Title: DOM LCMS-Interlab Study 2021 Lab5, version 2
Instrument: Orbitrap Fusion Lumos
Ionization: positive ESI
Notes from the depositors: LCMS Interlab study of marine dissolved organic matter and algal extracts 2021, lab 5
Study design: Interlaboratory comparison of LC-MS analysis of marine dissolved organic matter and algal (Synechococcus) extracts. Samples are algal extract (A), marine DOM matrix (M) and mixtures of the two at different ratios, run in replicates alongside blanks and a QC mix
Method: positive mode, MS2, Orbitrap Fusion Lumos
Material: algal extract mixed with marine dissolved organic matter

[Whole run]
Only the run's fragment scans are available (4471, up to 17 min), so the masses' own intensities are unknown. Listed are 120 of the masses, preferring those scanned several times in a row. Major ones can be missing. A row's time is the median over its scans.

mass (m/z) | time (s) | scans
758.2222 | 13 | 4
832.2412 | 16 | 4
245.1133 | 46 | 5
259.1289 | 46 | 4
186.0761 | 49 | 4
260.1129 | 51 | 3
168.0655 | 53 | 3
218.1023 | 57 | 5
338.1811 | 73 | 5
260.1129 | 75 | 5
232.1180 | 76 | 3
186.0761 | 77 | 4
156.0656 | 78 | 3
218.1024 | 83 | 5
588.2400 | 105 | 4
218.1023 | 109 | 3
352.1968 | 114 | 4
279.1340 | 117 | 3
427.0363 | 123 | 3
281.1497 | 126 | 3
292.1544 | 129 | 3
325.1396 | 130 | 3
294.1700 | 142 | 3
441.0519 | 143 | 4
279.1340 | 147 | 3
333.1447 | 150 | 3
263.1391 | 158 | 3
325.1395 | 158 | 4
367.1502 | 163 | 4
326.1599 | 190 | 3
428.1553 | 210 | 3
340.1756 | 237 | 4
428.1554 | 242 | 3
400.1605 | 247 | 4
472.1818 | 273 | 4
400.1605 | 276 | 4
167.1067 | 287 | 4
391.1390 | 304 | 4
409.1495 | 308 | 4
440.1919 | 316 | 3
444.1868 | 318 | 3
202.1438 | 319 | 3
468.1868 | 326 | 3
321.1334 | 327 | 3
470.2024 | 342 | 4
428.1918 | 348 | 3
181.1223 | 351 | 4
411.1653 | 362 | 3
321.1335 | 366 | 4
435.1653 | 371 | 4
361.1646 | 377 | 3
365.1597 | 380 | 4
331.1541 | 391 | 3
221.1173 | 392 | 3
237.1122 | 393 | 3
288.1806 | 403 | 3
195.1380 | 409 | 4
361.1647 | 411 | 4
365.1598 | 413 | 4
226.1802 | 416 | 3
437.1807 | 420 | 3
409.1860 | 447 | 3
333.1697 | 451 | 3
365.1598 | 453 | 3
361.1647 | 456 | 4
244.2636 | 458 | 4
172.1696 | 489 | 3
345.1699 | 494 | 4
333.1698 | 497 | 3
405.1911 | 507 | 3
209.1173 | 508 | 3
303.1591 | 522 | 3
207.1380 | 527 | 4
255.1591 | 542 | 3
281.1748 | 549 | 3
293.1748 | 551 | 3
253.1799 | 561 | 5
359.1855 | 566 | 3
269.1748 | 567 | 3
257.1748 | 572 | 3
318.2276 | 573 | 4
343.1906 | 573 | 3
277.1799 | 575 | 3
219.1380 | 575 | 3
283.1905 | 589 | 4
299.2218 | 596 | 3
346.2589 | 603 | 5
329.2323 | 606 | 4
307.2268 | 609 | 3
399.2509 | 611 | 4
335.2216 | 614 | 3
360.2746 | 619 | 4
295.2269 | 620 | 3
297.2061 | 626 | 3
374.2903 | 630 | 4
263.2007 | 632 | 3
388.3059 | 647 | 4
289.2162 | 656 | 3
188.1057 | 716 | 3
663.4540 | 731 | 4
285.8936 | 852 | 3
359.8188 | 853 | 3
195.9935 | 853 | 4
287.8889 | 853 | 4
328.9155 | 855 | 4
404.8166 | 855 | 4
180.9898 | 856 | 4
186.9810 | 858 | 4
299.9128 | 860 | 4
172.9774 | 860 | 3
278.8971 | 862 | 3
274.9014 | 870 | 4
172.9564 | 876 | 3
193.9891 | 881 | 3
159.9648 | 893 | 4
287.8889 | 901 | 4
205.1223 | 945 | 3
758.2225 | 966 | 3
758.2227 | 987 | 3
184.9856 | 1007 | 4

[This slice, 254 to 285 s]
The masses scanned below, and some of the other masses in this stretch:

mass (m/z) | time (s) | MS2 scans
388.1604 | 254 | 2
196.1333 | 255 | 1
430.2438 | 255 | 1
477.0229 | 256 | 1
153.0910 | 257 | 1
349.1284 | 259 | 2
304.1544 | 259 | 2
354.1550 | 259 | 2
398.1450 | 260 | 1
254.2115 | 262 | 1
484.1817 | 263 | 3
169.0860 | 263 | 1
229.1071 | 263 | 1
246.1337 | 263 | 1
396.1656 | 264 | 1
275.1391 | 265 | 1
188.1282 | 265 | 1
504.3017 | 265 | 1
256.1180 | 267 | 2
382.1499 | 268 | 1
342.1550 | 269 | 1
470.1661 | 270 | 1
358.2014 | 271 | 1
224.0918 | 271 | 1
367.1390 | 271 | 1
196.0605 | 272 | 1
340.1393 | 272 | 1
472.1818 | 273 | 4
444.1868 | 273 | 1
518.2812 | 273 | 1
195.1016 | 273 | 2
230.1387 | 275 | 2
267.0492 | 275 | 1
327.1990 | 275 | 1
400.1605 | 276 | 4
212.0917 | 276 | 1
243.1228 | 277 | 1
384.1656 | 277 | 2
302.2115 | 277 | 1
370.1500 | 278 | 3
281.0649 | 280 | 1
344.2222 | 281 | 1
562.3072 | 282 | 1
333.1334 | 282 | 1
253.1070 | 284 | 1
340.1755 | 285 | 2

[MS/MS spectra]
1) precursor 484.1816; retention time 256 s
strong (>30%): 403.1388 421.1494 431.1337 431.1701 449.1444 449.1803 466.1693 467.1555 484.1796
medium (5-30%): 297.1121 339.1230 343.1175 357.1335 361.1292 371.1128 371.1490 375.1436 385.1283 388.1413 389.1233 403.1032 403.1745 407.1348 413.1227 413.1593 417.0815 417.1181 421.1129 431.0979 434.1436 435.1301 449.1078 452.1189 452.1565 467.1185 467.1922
Ion formula C22H30NO11+; adduct and structure open. Confidence 0.97.
Peak formulas, by exact mass: 484.1796 = precursor; 466.1693 = C22H28NO10+; 449.1444 = C22H25O10+; 434.1436 = C21H24NO9+; 431.1337 = C22H23O9+; 421.1494 = C21H25O9+; 421.1129 = C20H21O10+; 417.1181 = C21H21O9+; 413.1227 = C22H21O8+; 403.1388 = C21H23O8+; 389.1233 = C20H21O8+; 385.1283 = C21H21O7+; 375.1436 = C20H23O7+; 371.1490 = C21H23O6+; 371.1128 = C20H19O7+; 357.1335 = C20H21O6+; 343.1175 = C19H19O6+; 339.1230 = C20H19O5+

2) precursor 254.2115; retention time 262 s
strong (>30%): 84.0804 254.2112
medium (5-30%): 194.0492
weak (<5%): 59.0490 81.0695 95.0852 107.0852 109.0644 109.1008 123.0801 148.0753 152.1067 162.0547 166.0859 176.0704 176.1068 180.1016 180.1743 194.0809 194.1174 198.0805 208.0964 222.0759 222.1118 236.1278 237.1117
Ion formula C15H28NO2+; adduct and structure open. Confidence 0.91.
Peak formulas, by exact mass: 254.2112 = precursor; 180.1743 = C12H22N+; 107.0852 = C8H11+; 95.0852 = C7H11+; 84.0804 = C5H10N+

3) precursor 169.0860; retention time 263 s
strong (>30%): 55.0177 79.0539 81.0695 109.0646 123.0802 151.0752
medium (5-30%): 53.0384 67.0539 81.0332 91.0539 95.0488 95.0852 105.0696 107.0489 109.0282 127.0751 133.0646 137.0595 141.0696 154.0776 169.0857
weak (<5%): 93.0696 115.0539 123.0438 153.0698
Ion formula C9H13O3+; adduct and structure open. Confidence 1.00.
Peak formulas, by exact mass: 169.0857 = precursor; 151.0752 = C9H11O2+; 137.0595 = C8H9O2+; 133.0646 = C9H9O+; 127.0751 = C7H11O2+; 123.0802 = C8H11O+; 109.0646 = C7H9O+; 109.0282 = C6H5O2+; 107.0489 = C7H7O+; 105.0696 = C8H9+; 95.0852 = C7H11+; 95.0488 = C6H7O+; 93.0696 = C7H9+; 91.0539 = C7H7+; 81.0695 = C6H9+; 81.0332 = C5H5O+; 79.0539 = C6H7+; 67.0539 = C5H7+; 55.0177 = C3H3O+; 53.0384 = C4H5+

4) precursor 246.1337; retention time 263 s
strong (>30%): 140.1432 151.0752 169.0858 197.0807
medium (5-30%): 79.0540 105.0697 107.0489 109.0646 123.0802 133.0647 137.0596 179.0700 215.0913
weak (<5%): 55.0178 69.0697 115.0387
Ion formula C11H20NO5+; adduct and structure open. Confidence 1.00.
Peak formulas, by exact mass: 215.0913 = C10H15O5+; 197.0807 = C10H13O4+; 179.0700 = C10H11O3+; 169.0858 = C9H13O3+; 151.0752 = C9H11O2+; 137.0596 = C8H9O2+; 133.0647 = C9H9O+; 123.0802 = C8H11O+; 115.0387 = C5H7O3+; 109.0646 = C7H9O+; 107.0489 = C7H7O+; 105.0697 = C8H9+; 79.0540 = C6H7+; 55.0178 = C3H3O+

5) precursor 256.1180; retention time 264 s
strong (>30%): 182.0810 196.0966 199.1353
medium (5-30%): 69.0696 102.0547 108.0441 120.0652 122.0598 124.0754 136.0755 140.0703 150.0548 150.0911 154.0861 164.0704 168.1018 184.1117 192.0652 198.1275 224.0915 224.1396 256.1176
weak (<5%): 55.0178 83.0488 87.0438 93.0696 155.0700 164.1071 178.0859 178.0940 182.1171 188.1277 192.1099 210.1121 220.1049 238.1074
Ion formula C12H18NO5+; adduct and structure open. Confidence 1.00.
Peak formulas, by exact mass: 256.1176 = precursor; 238.1074 = C12H16NO4+; 224.0915 = C11H14NO4+; 210.1121 = C11H16NO3+; 196.0966 = C10H14NO3+; 192.0652 = C10H10NO3+; 182.0810 = C9H12NO3+; 178.0859 = C10H12NO2+; 168.1018 = C9H14NO2+; 164.0704 = C9H10NO2+; 155.0700 = C8H11O3+; 154.0861 = C8H12NO2+; 150.0911 = C9H12NO+; 150.0548 = C8H8NO2+; 140.0703 = C7H10NO2+; 136.0755 = C8H10NO+; 124.0754 = C7H10NO+; 122.0598 = C7H8NO+; 120.0652 = C4H10NO3+; 108.0441 = C6H6NO+; 102.0547 = C4H8NO2+; 69.0696 = C5H9+

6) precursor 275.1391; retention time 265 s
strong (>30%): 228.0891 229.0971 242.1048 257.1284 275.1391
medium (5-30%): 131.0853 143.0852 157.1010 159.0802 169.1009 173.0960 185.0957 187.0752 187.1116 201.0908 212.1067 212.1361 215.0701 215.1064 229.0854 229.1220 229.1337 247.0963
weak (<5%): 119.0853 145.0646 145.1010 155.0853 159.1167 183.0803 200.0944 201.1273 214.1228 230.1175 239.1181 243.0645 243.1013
Likely formula C15H18N2O3 ([M+H]+, ion C15H19N2O3+). Confidence 0.87.
Peak formulas, by exact mass: 275.1391 = precursor; 257.1284 = C15H17N2O2+; 242.1048 = C14H14N2O2+•; 239.1181 = C15H15N2O+; 230.1175 = C14H16NO2+; 229.1337 = C14H17N2O+; 229.0971 = C13H13N2O2+; 229.0854 = C14H13O3+; 228.0891 = C13H12N2O2+•; 215.1064 = C14H15O2+; 215.0701 = C13H11O3+; 212.1067 = C14H14NO+; 201.1273 = C14H17O+; 201.0908 = C13H13O2+; 187.1116 = C13H15O+; 187.0752 = C12H11O2+; 185.0957 = C13H13O+; 183.0803 = C13H11O+; 173.0960 = C12H13O+; 169.1009 = C13H13+; 159.1167 = C12H15+; 159.0802 = C11H11O+; 157.1010 = C12H13+; 155.0853 = C12H11+; 145.1010 = C11H13+; 145.0646 = C10H9O+; 143.0852 = C11H11+; 131.0853 = C10H11+; 119.0853 = C9H11+

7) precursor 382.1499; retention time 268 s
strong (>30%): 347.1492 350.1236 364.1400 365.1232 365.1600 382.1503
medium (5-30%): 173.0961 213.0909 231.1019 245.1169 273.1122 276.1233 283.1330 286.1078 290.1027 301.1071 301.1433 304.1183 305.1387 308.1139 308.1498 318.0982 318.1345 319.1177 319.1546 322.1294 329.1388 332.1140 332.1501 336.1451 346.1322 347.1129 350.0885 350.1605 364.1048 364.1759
Ion formula C18H24NO8+; adduct and structure open.

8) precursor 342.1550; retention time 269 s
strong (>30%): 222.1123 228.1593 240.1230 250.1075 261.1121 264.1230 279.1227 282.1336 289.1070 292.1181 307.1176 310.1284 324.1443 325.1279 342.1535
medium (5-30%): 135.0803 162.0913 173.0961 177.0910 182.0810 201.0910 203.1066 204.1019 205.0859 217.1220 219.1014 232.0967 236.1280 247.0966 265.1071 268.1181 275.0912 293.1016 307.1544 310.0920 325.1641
Ion formula C16H24NO7+; adduct and structure open. Confidence 1.00.
Peak formulas, by exact mass: 342.1535 = precursor; 325.1279 = C16H21O7+; 324.1443 = C16H22NO6+; 310.1284 = C15H20NO6+; 307.1176 = C16H19O6+; 293.1016 = C15H17O6+; 292.1181 = C15H18NO5+; 289.1070 = C16H17O5+; 282.1336 = C14H20NO5+; 279.1227 = C15H19O5+; 275.0912 = C15H15O5+; 268.1181 = C13H18NO5+; 265.1071 = C14H17O5+; 264.1230 = C14H18NO4+; 261.1121 = C15H17O4+; 250.1075 = C13H16NO4+; 247.0966 = C14H15O4+; 240.1230 = C12H18NO4+; 236.1280 = C13H18NO3+; 232.0967 = C13H14NO3+; 228.1593 = C12H22NO3+; 222.1123 = C12H16NO3+; 219.1014 = C13H15O3+; 217.1220 = C14H17O2+; 205.0859 = C12H13O3+; 204.1019 = C12H14NO2+; 203.1066 = C13H15O2+; 201.0910 = C13H13O2+; 182.0810 = C9H12NO3+; 177.0910 = C11H13O2+; 173.0961 = C12H13O+; 162.0913 = C10H12NO+; 135.0803 = C9H11O+

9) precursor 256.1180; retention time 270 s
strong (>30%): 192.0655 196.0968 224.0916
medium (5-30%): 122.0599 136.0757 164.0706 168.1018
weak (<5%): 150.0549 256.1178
Ion formula C12H18NO5+; adduct and structure open. Confidence 1.00.
Peak formulas, by exact mass: 256.1178 = precursor; 224.0916 = C11H14NO4+; 196.0968 = C10H14NO3+; 192.0655 = C10H10NO3+; 168.1018 = C9H14NO2+; 164.0706 = C9H10NO2+; 150.0549 = C8H8NO2+; 136.0757 = C8H10NO+; 122.0599 = C7H8NO+

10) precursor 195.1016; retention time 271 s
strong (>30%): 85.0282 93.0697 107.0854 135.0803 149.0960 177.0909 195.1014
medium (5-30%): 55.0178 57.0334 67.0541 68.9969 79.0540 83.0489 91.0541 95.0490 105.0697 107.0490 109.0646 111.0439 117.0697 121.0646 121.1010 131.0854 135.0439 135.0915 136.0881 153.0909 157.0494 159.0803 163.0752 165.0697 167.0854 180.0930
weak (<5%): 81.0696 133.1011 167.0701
Ion formula C11H15O3+; adduct and structure open. Confidence 1.00.
Peak formulas, by exact mass: 195.1014 = precursor; 177.0909 = C11H13O2+; 167.0701 = C9H11O3+; 163.0752 = C10H11O2+; 159.0803 = C11H11O+; 153.0909 = C9H13O2+; 149.0960 = C10H13O+; 136.0881 = C9H12O+•; 135.0803 = C9H11O+; 135.0439 = C8H7O2+; 133.1011 = C10H13+; 131.0854 = C10H11+; 121.1010 = C9H13+; 121.0646 = C8H9O+; 117.0697 = C9H9+; 111.0439 = C6H7O2+; 109.0646 = C7H9O+; 107.0854 = C8H11+; 107.0490 = C7H7O+; 105.0697 = C8H9+; 95.0490 = C6H7O+; 93.0697 = C7H9+; 91.0541 = C7H7+; 85.0282 = C4H5O2+; 83.0489 = C5H7O+; 81.0696 = C6H9+; 79.0540 = C6H7+; 68.9969 = C3HO2+; 67.0541 = C5H7+; 57.0334 = C3H5O+; 55.0178 = C3H3O+

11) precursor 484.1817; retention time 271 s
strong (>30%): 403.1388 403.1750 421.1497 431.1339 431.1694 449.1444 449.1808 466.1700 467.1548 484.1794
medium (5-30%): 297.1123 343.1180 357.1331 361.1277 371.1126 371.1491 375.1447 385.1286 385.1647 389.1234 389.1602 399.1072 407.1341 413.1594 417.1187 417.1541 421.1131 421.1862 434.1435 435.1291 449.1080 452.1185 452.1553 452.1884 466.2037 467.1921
Ion formula C22H30NO11+; adduct and structure open. Confidence 0.97.
Peak formulas, by exact mass: 484.1794 = precursor; 467.1548 = C22H27O11+; 466.1700 = C22H28NO10+; 452.1553 = C21H26NO10+; 449.1444 = C22H25O10+; 435.1291 = C21H23O10+; 434.1435 = C21H24NO9+; 431.1339 = C22H23O9+; 421.1497 = C21H25O9+; 421.1131 = C20H21O10+; 407.1341 = C20H23O9+; 403.1388 = C21H23O8+; 399.1072 = C21H19O8+; 389.1234 = C20H21O8+; 385.1286 = C21H21O7+; 371.1491 = C21H23O6+; 371.1126 = C20H19O7+; 361.1277 = C19H21O7+; 357.1331 = C20H21O6+; 343.1180 = C19H19O6+

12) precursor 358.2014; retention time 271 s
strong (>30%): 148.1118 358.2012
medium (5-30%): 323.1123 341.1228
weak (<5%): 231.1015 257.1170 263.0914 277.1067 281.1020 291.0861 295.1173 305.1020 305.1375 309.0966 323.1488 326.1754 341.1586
Fragments with one fitting formula: 148.1118 C10H14N+. Formula candidates: C21H28NO4+, score 0.46. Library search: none.

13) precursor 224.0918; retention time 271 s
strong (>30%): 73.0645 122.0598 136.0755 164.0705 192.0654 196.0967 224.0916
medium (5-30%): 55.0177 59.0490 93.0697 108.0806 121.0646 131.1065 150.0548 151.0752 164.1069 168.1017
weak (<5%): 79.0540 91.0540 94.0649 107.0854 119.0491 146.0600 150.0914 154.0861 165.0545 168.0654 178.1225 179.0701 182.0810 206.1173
Ion formula C11H14NO4+; adduct and structure open. Confidence 1.00.
Peak formulas, by exact mass: 224.0916 = precursor; 196.0967 = C10H14NO3+; 192.0654 = C10H10NO3+; 182.0810 = C9H12NO3+; 179.0701 = C10H11O3+; 168.1017 = C9H14NO2+; 164.0705 = C9H10NO2+; 154.0861 = C8H12NO2+; 151.0752 = C9H11O2+; 150.0548 = C8H8NO2+; 136.0755 = C8H10NO+; 122.0598 = C7H8NO+; 121.0646 = C8H9O+; 108.0806 = C7H10N+; 94.0649 = C6H8N+; 93.0697 = C7H9+; 91.0540 = C7H7+; 73.0645 = C4H9O+; 59.0490 = C3H7O+; 55.0177 = C3H3O+

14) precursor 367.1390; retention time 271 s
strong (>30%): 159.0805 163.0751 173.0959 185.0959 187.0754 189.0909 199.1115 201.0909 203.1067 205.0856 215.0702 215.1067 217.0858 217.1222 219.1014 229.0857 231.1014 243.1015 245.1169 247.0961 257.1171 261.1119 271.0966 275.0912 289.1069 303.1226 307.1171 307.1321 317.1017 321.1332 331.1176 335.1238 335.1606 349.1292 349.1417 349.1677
Likely formula C18H22O8 ([M+H]+, ion C18H23O8+). Confidence 0.87.
Peak formulas, by exact mass: 331.1176 = C18H19O6+; 321.1332 = C17H21O6+; 317.1017 = C17H17O6+; 307.1171 = C16H19O6+; 303.1226 = C17H19O5+; 289.1069 = C16H17O5+; 275.0912 = C15H15O5+; 271.0966 = C16H15O4+; 261.1119 = C15H17O4+; 257.1171 = C16H17O3+; 247.0961 = C14H15O4+; 245.1169 = C15H17O3+; 243.1015 = C15H15O3+; 231.1014 = C14H15O3+; 229.0857 = C14H13O3+; 219.1014 = C13H15O3+; 217.1222 = C14H17O2+; 217.0858 = C13H13O3+; 215.1067 = C14H15O2+; 215.0702 = C13H11O3+; 205.0856 = C12H13O3+; 203.1067 = C13H15O2+; 201.0909 = C13H13O2+; 199.1115 = C14H15O+; 189.0909 = C12H13O2+; 187.0754 = C12H11O2+; 185.0959 = C13H13O+; 173.0959 = C12H13O+; 163.0751 = C10H11O2+; 159.0805 = C11H11O+

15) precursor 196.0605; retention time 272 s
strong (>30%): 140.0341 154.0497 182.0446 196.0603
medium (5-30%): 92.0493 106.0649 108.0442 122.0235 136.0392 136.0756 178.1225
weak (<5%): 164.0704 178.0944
Likely formula C9H9NO4 ([M+H]+, ion C9H10NO4+). Confidence 0.97.
Candidates for C9H9NO4 [M+H]+, with the chance of each: COC(=O)c1cccc(C(=O)OC)n1 (0.20); not listed (0.80)
Peak formulas, by exact mass: 196.0603 = precursor; 182.0446 = C8H8NO4+; 154.0497 = C7H8NO3+; 140.0341 = C6H6NO3+; 136.0392 = C7H6NO2+; 122.0235 = C6H4NO2+; 108.0442 = C6H6NO+; 106.0649 = C7H8N+; 92.0493 = C6H6N+

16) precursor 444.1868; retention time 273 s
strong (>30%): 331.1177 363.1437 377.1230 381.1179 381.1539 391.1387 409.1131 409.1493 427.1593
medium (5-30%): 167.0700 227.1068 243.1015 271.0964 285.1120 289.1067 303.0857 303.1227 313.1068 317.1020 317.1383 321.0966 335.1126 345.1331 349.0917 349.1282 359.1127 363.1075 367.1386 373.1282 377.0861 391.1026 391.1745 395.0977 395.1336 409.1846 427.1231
Likely formula C20H26O10 ([M+NH4]+, ion C20H30NO10+). Confidence 0.97.
Peak formulas, by exact mass: 427.1593 = C20H27O10+; 409.1493 = C20H25O9+; 395.1336 = C19H23O9+; 391.1387 = C20H23O8+; 381.1539 = C19H25O8+; 381.1179 = C18H21O9+; 377.1230 = C19H21O8+; 373.1282 = C20H21O7+; 367.1386 = C18H23O8+; 363.1437 = C19H23O7+; 363.1075 = C18H19O8+; 359.1127 = C19H19O7+; 349.1282 = C18H21O7+; 349.0917 = C17H17O8+; 345.1331 = C19H21O6+; 335.1126 = C17H19O7+; 331.1177 = C18H19O6+; 317.1383 = C18H21O5+; 317.1020 = C17H17O6+; 313.1068 = C18H17O5+; 303.1227 = C17H19O5+; 285.1120 = C17H17O4+; 243.1015 = C15H15O3+; 227.1068 = C15H15O2+; 167.0700 = C9H11O3+

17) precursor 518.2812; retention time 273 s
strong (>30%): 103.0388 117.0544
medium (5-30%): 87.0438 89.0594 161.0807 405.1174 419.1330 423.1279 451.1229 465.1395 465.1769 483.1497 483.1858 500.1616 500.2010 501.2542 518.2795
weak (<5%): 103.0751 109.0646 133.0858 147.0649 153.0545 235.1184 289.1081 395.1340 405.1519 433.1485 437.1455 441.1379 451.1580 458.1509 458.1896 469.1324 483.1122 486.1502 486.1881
[M+NH4]+ of C21H40O13; a weak lead is COC(=O)COCCOCCOCCOCCOCCOCCOCCOCCOCC(=O)O or something close to it. Confidence 0.51. Class: Carboxylic acids and derivatives.
Candidates for C21H40O13 [M+NH4]+, with the chance of each: COC(=O)COCCOCCOCCOCCOCCOCCOCCOCCOCC(=O)O (0.35); not listed (0.65)
Peak formulas, by exact mass: 518.2795 = precursor; 501.2542 = C21H41O13+; 161.0807 = C7H13O4+; 147.0649 = C6H11O4+; 133.0858 = C6H13O3+; 117.0544 = C5H9O3+; 103.0751 = C5H11O2+; 103.0388 = C4H7O3+; 89.0594 = C4H9O2+; 87.0438 = C4H7O2+

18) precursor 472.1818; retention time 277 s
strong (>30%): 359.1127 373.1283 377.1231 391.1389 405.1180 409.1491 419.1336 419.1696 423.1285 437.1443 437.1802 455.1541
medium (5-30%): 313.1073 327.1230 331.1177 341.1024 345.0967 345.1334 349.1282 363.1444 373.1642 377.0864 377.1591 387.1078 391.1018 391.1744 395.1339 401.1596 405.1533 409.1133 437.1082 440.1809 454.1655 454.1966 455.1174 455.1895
Likely formula C21H26O11 ([M+NH4]+, ion C21H30NO11+). Confidence 0.99.
Peak formulas, by exact mass: 455.1541 = C21H27O11+; 437.1443 = C21H25O10+; 423.1285 = C20H23O10+; 419.1336 = C21H23O9+; 409.1491 = C20H25O9+; 409.1133 = C19H21O10+; 405.1180 = C20H21O9+; 395.1339 = C19H23O9+; 391.1389 = C20H23O8+; 391.1018 = C19H19O9+; 387.1078 = C20H19O8+; 377.1591 = C20H25O7+; 377.1231 = C19H21O8+; 377.0864 = C18H17O9+; 373.1283 = C20H21O7+; 359.1127 = C19H19O7+; 349.1282 = C18H21O7+; 345.1334 = C19H21O6+; 345.0967 = C18H17O7+; 341.1024 = C19H17O6+; 331.1177 = C18H19O6+; 327.1230 = C19H19O5+; 313.1073 = C18H17O5+

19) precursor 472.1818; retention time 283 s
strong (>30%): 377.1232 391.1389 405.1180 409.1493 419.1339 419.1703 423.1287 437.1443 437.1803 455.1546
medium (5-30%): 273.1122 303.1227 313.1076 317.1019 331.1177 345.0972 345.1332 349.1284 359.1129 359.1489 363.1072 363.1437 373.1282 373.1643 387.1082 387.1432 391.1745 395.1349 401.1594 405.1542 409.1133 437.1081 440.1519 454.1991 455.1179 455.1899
Likely formula C21H26O11 ([M+NH4]+, ion C21H30NO11+). Confidence 0.99.
Peak formulas, by exact mass: 455.1546 = C21H27O11+; 437.1443 = C21H25O10+; 423.1287 = C20H23O10+; 419.1339 = C21H23O9+; 409.1493 = C20H25O9+; 409.1133 = C19H21O10+; 405.1180 = C20H21O9+; 391.1389 = C20H23O8+; 377.1232 = C19H21O8+; 373.1282 = C20H21O7+; 363.1437 = C19H23O7+; 363.1072 = C18H19O8+; 359.1489 = C20H23O6+; 359.1129 = C19H19O7+; 349.1284 = C18H21O7+; 345.1332 = C19H21O6+; 345.0972 = C18H17O7+; 331.1177 = C18H19O6+; 303.1227 = C17H19O5+; 273.1122 = C16H17O4+

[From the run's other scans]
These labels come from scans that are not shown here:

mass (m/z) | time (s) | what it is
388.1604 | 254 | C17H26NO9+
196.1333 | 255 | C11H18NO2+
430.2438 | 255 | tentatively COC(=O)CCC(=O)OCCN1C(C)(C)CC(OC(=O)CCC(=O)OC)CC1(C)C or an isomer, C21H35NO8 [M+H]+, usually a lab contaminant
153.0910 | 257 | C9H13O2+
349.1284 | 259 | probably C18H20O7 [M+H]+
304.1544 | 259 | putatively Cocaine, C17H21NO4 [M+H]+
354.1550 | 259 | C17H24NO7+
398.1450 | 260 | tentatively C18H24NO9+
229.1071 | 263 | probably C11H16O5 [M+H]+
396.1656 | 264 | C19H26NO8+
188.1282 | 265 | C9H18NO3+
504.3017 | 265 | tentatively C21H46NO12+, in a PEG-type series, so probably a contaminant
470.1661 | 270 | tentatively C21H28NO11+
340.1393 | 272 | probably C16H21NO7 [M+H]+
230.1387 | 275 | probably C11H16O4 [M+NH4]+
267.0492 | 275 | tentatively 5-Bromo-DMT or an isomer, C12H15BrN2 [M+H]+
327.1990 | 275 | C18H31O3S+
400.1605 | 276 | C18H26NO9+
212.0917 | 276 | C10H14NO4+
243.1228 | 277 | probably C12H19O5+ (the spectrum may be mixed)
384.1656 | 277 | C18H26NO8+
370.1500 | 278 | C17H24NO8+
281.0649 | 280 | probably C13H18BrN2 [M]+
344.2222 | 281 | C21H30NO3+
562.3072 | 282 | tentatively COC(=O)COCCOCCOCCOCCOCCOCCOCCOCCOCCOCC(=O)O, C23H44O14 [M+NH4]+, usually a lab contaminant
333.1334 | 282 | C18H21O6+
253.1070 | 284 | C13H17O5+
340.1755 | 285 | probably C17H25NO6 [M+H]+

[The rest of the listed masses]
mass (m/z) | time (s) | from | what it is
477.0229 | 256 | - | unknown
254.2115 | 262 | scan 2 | C15H28NO2+
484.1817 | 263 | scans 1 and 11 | C22H30NO11+
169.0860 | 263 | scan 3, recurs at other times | C9H13O3+ (perhaps background, or a peak's tail)
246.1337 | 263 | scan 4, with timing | probably [M+NH4]+ of the molecule that gives 229.1071 (C11H16O5)
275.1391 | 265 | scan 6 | probably C15H18N2O3 [M+H]+
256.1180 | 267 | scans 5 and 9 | C12H18NO5+
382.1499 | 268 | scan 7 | probably C18H24NO8+
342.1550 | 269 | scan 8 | C16H24NO7+
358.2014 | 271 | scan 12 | unknown
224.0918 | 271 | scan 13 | C11H14NO4+
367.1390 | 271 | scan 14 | probably C18H22O8 [M+H]+
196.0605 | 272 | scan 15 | probably C9H9NO4 [M+H]+
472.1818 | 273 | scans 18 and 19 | probably C21H26O11 [M+NH4]+
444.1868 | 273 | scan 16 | probably C20H26O10 [M+NH4]+
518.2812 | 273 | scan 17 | tentatively COC(=O)COCCOCCOCCOCCOCCOCCOCCOCCOCC(=O)O or an isomer, C21H40O13 [M+NH4]+, usually a lab contaminant
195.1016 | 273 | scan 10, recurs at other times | C11H15O3+ (perhaps background, or a peak's tail)
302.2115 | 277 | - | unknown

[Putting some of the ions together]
- At 263 s, 2 masses probably come from one molecule, C11H16O5: 229.1071 [M+H]+ and 246.1337 [M+NH4]+.